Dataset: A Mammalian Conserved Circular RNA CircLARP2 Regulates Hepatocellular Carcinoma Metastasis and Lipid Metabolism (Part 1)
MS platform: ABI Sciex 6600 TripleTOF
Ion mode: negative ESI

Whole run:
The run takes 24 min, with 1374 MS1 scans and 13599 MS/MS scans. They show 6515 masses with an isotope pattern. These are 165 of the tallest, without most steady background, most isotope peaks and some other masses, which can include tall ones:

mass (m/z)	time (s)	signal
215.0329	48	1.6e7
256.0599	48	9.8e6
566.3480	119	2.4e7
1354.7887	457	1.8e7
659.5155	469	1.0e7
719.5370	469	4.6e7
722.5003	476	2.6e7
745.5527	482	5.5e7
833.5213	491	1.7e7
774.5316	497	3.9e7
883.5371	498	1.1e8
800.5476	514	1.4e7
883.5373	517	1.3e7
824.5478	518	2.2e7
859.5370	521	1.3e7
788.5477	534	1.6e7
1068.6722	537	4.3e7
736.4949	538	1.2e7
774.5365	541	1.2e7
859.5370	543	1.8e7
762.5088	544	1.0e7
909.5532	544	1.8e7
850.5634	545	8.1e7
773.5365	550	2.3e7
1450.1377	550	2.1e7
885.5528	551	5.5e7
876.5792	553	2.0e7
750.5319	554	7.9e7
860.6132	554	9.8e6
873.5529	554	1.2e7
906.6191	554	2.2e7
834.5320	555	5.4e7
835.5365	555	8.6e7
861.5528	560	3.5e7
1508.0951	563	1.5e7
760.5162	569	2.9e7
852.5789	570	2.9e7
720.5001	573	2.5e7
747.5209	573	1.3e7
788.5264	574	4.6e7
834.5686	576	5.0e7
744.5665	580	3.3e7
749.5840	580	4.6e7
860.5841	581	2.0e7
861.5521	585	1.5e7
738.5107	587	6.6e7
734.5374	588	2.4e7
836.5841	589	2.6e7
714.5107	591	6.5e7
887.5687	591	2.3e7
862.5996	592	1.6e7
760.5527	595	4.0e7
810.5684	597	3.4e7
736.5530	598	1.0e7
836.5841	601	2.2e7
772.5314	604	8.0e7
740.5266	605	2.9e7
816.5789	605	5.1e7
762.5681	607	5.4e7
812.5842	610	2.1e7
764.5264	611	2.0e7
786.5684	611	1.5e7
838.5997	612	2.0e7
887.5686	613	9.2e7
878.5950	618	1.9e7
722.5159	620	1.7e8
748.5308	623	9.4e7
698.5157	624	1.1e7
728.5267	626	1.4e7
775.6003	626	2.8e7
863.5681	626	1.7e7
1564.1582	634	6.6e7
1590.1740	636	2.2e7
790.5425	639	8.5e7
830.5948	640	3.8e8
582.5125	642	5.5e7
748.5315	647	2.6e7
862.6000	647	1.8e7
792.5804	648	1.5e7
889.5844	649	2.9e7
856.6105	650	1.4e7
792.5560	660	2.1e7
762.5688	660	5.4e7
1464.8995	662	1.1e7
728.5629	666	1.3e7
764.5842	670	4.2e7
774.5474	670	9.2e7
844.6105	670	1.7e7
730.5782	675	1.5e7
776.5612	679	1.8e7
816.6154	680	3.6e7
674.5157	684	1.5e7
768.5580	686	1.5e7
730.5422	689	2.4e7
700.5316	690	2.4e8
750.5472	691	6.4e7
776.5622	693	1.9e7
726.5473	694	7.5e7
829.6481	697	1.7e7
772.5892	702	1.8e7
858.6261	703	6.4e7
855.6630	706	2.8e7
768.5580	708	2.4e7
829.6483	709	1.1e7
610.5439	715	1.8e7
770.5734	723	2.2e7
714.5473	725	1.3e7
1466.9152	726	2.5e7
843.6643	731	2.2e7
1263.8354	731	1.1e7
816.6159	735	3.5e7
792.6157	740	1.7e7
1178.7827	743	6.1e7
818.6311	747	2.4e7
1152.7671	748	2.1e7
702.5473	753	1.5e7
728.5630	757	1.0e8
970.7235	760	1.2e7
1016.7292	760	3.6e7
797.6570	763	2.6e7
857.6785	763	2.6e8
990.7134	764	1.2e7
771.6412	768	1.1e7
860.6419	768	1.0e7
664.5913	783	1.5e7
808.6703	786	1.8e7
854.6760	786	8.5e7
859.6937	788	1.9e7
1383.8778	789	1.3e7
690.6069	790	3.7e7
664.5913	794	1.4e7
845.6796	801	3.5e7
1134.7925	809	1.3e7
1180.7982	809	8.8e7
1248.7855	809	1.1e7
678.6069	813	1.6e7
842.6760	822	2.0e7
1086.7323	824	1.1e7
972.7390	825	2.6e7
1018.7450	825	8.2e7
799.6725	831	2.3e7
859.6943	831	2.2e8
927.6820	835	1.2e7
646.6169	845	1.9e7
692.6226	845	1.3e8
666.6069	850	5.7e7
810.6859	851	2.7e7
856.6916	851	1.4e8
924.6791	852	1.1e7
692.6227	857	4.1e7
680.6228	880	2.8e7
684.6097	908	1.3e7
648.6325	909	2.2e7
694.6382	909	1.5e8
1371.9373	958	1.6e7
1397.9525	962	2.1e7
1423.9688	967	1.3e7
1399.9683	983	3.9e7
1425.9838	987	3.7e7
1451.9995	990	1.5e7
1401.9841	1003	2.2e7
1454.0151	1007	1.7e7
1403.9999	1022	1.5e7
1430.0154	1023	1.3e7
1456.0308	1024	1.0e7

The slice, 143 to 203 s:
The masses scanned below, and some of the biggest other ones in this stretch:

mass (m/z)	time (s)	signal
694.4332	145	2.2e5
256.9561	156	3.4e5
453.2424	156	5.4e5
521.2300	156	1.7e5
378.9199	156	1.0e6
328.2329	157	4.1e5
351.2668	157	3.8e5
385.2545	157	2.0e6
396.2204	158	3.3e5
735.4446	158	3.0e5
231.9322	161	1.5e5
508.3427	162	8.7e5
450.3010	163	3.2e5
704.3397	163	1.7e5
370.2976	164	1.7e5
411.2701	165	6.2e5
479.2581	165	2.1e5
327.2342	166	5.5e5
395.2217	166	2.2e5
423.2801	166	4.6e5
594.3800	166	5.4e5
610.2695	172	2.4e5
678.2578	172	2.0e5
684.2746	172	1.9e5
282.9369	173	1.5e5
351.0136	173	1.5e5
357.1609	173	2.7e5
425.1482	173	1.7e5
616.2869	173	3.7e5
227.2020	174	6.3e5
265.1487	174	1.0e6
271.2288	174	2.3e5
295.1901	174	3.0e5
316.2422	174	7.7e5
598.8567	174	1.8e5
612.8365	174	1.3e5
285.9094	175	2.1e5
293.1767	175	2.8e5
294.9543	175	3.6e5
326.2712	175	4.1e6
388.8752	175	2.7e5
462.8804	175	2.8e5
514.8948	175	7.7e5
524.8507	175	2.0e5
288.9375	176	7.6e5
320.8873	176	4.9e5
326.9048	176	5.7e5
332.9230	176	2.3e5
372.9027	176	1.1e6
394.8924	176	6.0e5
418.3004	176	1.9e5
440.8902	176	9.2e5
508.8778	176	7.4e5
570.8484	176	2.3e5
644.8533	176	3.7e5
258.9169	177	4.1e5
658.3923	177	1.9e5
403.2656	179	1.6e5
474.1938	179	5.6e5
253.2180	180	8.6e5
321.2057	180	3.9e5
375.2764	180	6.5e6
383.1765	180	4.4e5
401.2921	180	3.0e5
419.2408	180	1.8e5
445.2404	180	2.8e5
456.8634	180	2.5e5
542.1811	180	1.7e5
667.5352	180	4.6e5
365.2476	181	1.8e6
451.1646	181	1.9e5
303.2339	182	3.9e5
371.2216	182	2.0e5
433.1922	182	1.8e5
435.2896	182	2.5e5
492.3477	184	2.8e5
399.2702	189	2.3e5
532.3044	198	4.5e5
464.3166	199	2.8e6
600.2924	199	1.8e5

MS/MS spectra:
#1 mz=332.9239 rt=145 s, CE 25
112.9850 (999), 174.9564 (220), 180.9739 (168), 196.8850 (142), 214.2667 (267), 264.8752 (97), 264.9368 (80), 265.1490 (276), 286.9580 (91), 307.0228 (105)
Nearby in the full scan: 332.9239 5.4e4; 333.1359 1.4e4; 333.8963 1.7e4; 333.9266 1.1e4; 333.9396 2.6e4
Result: Reads as inorganic or metal-containing ion. A better scan would help confirm this.

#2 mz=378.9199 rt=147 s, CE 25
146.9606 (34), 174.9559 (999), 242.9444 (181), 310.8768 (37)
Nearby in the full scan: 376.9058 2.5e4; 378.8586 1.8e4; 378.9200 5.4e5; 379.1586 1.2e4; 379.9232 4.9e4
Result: Reads as inorganic or metal-containing ion.

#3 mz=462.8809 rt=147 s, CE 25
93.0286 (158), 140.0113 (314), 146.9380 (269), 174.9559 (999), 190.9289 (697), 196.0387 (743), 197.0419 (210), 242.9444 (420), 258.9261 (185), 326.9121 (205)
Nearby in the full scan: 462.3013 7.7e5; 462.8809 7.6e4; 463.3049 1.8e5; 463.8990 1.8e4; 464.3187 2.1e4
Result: Reads as inorganic or metal-containing ion. The spectrum may be mixed.

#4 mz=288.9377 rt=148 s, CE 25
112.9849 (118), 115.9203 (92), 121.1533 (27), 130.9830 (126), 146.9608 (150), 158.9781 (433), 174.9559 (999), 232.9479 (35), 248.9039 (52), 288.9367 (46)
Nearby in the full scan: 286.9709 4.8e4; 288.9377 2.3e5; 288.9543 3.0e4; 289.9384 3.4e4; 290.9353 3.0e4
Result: Reads as inorganic or metal-containing ion.

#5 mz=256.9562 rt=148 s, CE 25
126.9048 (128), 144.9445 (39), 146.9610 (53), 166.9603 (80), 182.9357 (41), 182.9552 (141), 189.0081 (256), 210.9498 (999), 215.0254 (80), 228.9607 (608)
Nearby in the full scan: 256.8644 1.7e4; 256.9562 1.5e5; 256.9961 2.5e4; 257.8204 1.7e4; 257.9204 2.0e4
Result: Reads as inorganic or metal-containing ion.

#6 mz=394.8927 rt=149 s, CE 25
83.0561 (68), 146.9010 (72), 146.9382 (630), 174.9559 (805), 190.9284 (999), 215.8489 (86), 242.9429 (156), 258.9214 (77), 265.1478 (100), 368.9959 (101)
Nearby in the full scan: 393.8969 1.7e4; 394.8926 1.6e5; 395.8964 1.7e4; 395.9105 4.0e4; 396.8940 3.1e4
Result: Reads as inorganic or metal-containing ion.

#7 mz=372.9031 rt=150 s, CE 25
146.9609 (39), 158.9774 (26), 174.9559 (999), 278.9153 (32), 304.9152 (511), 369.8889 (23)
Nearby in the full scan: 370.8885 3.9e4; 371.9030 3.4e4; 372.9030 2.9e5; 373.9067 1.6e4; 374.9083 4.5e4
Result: Reads as inorganic or metal-containing ion.

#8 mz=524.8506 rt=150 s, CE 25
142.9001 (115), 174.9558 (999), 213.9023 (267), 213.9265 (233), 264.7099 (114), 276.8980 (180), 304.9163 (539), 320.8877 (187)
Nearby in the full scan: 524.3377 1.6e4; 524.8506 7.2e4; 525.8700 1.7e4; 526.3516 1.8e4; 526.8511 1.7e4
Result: Reads as inorganic or metal-containing ion.

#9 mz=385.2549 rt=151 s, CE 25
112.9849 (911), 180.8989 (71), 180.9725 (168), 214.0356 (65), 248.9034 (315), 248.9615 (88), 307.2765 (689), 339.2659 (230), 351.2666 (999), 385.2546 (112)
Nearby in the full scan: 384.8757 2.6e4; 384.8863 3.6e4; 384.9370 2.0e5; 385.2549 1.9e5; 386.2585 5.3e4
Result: Ion C20H37N2O3S-, likely [M-H]- of C20H38N2O3S; structure open. Likely class: Carboxylic acids and derivatives.
Annotated peaks:
m/z 307.2765 C19H35N2O- loss of CH2O2S
m/z 339.2659 C19H35N2O3- loss of CH2S
m/z 351.2666 C20H35N2O3- loss of H2S
m/z 385.2546 C20H37N2O3S- precursor
Possible structures for C20H38N2O3S [M-H]- (probability):
0.13 CCCCCCCCCCCCCCC1NC(C(=O)NCC(=O)O)CS1 (in silico)
0.03 CCCCCCC=CCCCCCCCNC(CS)C(=O)NCC(=O)O (in silico)
0.84 none of these

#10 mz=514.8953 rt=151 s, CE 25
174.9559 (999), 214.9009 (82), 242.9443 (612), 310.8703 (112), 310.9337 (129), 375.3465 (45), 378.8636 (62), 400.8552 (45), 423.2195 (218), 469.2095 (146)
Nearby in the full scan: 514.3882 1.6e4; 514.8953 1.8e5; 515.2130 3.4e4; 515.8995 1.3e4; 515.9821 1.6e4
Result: Reads as inorganic or metal-containing ion.

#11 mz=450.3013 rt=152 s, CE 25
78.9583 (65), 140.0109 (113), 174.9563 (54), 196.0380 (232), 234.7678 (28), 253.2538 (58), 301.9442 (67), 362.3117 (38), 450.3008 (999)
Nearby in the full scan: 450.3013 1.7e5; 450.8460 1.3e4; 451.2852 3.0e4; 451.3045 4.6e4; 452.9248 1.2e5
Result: Composition C22H45NO6P-; not identified further. A better scan would help confirm this.
Annotated peaks:
m/z 78.9583 O3P-
m/z 196.0380 C5H11NO5P-
m/z 253.2538 C17H33O- loss of C5H12NO5P
m/z 450.3008 C22H45NO6P- precursor

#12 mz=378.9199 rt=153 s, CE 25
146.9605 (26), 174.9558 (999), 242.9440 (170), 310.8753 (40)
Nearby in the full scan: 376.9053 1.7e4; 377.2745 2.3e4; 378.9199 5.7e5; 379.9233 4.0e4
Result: Reads as inorganic or metal-containing ion.

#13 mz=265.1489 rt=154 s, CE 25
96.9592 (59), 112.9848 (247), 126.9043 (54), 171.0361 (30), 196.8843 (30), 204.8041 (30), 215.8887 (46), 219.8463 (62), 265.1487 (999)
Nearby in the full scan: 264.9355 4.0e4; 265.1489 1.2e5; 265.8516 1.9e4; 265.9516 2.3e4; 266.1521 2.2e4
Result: Reads as inorganic or metal-containing ion.

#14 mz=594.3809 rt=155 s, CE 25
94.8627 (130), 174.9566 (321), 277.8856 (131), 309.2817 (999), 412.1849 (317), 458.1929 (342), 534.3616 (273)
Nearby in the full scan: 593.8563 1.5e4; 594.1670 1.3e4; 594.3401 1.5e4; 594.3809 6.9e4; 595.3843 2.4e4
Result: Ion formula probably C29H57NO9P-. A better scan would help confirm this.

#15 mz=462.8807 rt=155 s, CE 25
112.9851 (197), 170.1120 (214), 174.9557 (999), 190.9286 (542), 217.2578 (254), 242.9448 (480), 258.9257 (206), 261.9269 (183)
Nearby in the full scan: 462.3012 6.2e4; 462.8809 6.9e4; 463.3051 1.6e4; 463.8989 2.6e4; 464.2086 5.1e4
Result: Reads as inorganic or metal-containing ion.

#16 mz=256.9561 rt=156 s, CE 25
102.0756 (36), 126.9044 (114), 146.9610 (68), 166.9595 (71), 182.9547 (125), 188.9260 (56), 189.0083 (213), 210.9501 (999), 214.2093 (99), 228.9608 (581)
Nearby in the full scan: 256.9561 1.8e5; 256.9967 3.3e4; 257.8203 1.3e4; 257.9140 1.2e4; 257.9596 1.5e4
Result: Reads as inorganic or metal-containing ion.

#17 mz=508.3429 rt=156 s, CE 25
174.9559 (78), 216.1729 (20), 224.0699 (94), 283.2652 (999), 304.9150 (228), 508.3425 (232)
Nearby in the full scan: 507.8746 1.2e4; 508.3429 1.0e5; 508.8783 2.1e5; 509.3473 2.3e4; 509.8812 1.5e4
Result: Ion C25H51NO7P-, likely [M-H]- of C25H52NO7P; structure open. Likely class: Glycerophospholipids.
Annotated peaks:
m/z 224.0699 C7H15NO5P-
m/z 283.2652 C18H35O2-
m/z 508.3425 C25H51NO7P- precursor
Possible structures for C25H52NO7P [M-H]- (probability):
0.19 CCCCCCCCCCCCCCCCCC(=O)OCC(O)COP(=O)(O)OCCN(C)C
0.03 CCCCCCCCCCCCCCCCCC(=O)OC(CO)COP(=O)(O)OCCN(C)C
0.78 none of these

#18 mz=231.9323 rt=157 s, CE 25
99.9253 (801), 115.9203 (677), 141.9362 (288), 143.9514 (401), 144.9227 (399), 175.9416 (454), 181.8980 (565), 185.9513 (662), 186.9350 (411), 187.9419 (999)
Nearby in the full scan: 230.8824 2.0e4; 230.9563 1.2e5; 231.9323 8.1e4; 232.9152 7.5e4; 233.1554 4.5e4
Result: Reads as inorganic or metal-containing ion.

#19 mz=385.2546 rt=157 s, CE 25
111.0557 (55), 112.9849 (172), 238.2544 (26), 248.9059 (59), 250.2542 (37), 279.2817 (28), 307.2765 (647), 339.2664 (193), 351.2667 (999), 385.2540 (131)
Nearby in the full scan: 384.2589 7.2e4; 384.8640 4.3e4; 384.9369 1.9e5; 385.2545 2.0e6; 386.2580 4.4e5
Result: Composition C20H37N2O3S-; not identified further. Likely class: Carboxylic acids and derivatives.
Annotated peaks:
m/z 307.2765 C19H35N2O- loss of CH2O2S
m/z 339.2664 C19H35N2O3- loss of CH2S
m/z 351.2667 C20H35N2O3- loss of H2S
m/z 385.2540 C20H37N2O3S- precursor

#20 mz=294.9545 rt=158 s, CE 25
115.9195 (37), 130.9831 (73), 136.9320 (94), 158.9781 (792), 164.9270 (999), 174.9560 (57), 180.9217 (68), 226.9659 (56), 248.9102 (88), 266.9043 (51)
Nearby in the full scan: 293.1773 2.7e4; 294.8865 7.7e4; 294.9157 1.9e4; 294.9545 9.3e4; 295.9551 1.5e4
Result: Reads as inorganic or metal-containing ion. The spectrum may be mixed.

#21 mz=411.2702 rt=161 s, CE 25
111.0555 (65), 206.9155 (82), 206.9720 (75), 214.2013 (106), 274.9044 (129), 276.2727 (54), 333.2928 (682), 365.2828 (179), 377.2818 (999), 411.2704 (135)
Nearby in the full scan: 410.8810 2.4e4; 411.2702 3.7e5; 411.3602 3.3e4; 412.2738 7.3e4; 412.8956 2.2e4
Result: Ion C22H39N2O3S-, likely [M-H]- of C22H40N2O3S; structure open.
Annotated peaks:
m/z 333.2928 C21H37N2O- loss of CH2O2S
m/z 365.2828 C21H37N2O3- loss of CH2S
m/z 377.2818 C22H37N2O3- loss of H2S
m/z 411.2704 C22H39N2O3S- precursor

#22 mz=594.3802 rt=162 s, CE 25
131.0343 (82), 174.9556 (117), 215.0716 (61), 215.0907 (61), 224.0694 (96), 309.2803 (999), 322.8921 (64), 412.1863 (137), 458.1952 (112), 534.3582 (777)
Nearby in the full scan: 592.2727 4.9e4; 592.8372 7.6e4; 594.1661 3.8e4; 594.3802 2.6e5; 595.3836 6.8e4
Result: lysophosphatidylcholine; LPC 20:1; C28H56NO7P; [M+HCOO]-.
Annotated peaks:
m/z 215.0716 C13H11O3-
m/z 224.0694 C7H15NO5P-
m/z 309.2803 C20H37O2-
m/z 534.3582 C27H53NO7P- loss of C2H4O2

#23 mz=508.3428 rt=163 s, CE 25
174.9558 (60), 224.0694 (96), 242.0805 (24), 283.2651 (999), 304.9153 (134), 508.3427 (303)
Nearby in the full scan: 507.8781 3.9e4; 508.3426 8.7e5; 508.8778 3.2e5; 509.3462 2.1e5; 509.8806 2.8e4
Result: Composition C25H51NO7P-; not identified further. Likely class: Glycerophospholipids.
Annotated peaks:
m/z 224.0694 C7H15NO5P-
m/z 283.2651 C18H35O2-
m/z 508.3427 C25H51NO7P- precursor

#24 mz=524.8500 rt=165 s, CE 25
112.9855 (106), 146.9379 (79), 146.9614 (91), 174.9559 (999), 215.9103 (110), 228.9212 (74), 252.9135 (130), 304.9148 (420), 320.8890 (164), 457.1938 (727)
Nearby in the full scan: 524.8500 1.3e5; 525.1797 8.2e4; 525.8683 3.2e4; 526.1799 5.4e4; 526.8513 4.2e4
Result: Reads as inorganic or metal-containing ion.

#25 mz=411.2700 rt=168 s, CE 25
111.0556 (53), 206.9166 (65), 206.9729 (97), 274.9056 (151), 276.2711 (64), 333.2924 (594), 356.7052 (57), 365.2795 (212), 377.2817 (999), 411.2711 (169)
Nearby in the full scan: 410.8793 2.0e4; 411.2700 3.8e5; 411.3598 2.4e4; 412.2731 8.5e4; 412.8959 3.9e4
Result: Ion C22H39N2O3S-, likely [M-H]- of C22H40N2O3S; structure open.
Annotated peaks:
m/z 276.2711 C19H34N- loss of C3H5NO3S
m/z 333.2924 C21H37N2O- loss of CH2O2S
m/z 377.2817 C22H37N2O3- loss of H2S
m/z 411.2711 C22H39N2O3S- precursor

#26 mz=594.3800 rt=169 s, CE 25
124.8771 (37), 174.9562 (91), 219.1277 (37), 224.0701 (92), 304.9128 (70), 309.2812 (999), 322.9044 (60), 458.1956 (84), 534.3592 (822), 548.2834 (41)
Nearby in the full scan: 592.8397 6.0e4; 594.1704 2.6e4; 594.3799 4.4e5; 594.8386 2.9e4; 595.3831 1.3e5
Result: Lipid: LPC 20:1 (C28H56NO7P, [M+HCOO]-).
Annotated peaks:
m/z 224.0701 C7H15NO5P-
m/z 309.2812 C20H37O2-
m/z 534.3592 C27H53NO7P- loss of C2H4O2

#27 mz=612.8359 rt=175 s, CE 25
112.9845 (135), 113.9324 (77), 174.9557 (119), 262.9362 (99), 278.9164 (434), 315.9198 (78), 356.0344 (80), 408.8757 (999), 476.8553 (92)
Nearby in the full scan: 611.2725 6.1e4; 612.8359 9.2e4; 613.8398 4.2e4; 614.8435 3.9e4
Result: Reads as inorganic or metal-containing ion.

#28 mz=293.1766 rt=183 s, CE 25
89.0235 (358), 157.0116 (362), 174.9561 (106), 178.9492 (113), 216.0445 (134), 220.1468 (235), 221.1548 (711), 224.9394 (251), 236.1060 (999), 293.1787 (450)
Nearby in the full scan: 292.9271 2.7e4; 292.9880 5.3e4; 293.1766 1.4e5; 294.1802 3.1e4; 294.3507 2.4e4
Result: Ion C17H25O4-, likely [M-H]- of C17H26O4; structure open.
Annotated peaks:
m/z 220.1468 C14H20O2-•
m/z 221.1548 C14H21O2- loss of C3H4O2
m/z 236.1060 C13H16O4-•
m/z 293.1787 C17H25O4- precursor

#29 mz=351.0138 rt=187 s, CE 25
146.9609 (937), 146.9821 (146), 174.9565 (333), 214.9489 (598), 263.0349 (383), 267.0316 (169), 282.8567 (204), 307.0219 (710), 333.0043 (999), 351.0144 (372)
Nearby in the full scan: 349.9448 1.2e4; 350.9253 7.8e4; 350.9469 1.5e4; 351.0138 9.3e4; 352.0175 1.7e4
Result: Composition C16H8NaO8-; not identified further. This ion alone may not settle the call. The spectrum may be mixed.

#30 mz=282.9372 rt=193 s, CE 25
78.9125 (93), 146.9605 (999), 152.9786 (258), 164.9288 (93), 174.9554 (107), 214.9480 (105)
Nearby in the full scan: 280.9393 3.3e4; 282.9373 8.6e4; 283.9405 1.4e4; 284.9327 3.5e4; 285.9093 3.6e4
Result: Reads as inorganic or metal-containing ion.

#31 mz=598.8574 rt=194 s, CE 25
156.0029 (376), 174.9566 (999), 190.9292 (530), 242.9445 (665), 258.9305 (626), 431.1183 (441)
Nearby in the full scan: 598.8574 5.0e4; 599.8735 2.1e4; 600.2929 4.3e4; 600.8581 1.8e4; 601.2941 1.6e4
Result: Reads as inorganic or metal-containing ion.

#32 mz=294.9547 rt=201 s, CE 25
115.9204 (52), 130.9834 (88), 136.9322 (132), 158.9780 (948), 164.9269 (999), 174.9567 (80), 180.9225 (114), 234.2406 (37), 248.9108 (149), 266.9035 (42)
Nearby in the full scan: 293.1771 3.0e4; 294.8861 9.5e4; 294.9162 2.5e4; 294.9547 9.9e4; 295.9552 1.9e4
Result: Reads as inorganic or metal-containing ion. The spectrum may be mixed.

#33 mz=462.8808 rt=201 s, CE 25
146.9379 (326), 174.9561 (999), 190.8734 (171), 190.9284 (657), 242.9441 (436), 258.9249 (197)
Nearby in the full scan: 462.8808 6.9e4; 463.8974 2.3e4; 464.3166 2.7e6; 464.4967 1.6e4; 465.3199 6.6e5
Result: Reads as inorganic or metal-containing ion.

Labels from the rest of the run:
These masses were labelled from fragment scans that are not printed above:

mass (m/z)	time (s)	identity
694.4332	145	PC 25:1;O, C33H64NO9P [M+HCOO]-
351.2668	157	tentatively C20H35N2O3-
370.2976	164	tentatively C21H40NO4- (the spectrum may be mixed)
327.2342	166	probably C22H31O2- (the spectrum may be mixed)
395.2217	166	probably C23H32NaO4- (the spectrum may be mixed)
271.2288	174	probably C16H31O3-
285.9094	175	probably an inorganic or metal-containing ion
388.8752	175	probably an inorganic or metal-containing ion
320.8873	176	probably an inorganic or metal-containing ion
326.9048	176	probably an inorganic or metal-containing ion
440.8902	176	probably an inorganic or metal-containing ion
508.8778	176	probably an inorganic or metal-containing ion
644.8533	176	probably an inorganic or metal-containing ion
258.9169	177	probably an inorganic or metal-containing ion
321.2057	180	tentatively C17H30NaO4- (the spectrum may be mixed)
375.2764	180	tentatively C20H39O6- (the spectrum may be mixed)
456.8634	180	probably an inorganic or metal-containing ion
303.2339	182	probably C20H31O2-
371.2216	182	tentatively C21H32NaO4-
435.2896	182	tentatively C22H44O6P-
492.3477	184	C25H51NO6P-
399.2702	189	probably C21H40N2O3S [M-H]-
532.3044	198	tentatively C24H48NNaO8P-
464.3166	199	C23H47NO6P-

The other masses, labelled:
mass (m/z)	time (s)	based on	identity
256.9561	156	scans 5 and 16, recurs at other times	probably an inorganic or metal-containing ion (perhaps background, or a peak's tail)
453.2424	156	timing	probably [M-H+HCOONa]- of the molecule that gives 385.2545 (C20H38N2O3S)
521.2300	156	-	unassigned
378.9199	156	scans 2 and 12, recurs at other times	probably an inorganic or metal-containing ion (perhaps background, or a peak's tail)
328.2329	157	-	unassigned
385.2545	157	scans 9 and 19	probably C20H38N2O3S [M-H]-
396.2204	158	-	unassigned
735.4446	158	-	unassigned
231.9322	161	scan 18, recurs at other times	probably an inorganic or metal-containing ion (perhaps background, or a peak's tail)
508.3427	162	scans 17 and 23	probably C25H52NO7P [M-H]-
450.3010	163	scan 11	probably C22H45NO6P-
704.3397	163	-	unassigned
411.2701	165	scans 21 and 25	probably C22H40N2O3S [M-H]-
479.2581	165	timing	probably [M-H+HCOONa]- of the molecule that gives 411.2701 (C22H40N2O3S)
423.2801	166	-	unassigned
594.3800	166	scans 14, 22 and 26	LPC 20:1, C28H56NO7P [M+HCOO]-
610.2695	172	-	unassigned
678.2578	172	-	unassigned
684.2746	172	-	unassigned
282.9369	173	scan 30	probably an inorganic or metal-containing ion
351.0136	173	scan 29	probably C16H8NaO8- (the spectrum may be mixed)
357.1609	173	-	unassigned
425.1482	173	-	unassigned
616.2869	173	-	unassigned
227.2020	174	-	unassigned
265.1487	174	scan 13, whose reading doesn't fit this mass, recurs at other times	unassigned (perhaps background, or a peak's tail)
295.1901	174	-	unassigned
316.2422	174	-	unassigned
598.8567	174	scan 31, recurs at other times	probably an inorganic or metal-containing ion (perhaps background, or a peak's tail)
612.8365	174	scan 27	probably an inorganic or metal-containing ion
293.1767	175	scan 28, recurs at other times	probably C17H26O4 [M-H]- (perhaps background, or a peak's tail)
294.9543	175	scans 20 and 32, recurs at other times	probably an inorganic or metal-containing ion (perhaps background, or a peak's tail)
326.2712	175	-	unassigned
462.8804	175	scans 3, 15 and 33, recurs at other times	probably an inorganic or metal-containing ion (perhaps background, or a peak's tail)
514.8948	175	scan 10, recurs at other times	probably an inorganic or metal-containing ion (perhaps background, or a peak's tail)
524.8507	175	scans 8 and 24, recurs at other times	probably an inorganic or metal-containing ion (perhaps background, or a peak's tail)
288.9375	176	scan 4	probably an inorganic or metal-containing ion
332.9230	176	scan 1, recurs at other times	probably an inorganic or metal-containing ion (perhaps background, or a peak's tail)
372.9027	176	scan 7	probably an inorganic or metal-containing ion
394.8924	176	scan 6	probably an inorganic or metal-containing ion
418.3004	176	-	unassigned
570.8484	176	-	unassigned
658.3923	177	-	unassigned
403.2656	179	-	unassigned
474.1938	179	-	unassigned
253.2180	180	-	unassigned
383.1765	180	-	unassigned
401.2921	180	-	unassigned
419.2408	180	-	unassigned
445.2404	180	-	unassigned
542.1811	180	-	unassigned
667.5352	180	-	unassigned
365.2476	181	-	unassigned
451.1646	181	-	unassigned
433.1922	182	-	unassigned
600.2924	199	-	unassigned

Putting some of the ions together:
- At 157 s, 2 masses probably come from one molecule, C20H38N2O3S: 385.2545 [M-H]- and 453.2424 [M-H+HCOONa]-.
- At 165 s, 2 masses probably come from one molecule, C22H40N2O3S: 411.2701 [M-H]- and 479.2581 [M-H+HCOONa]-.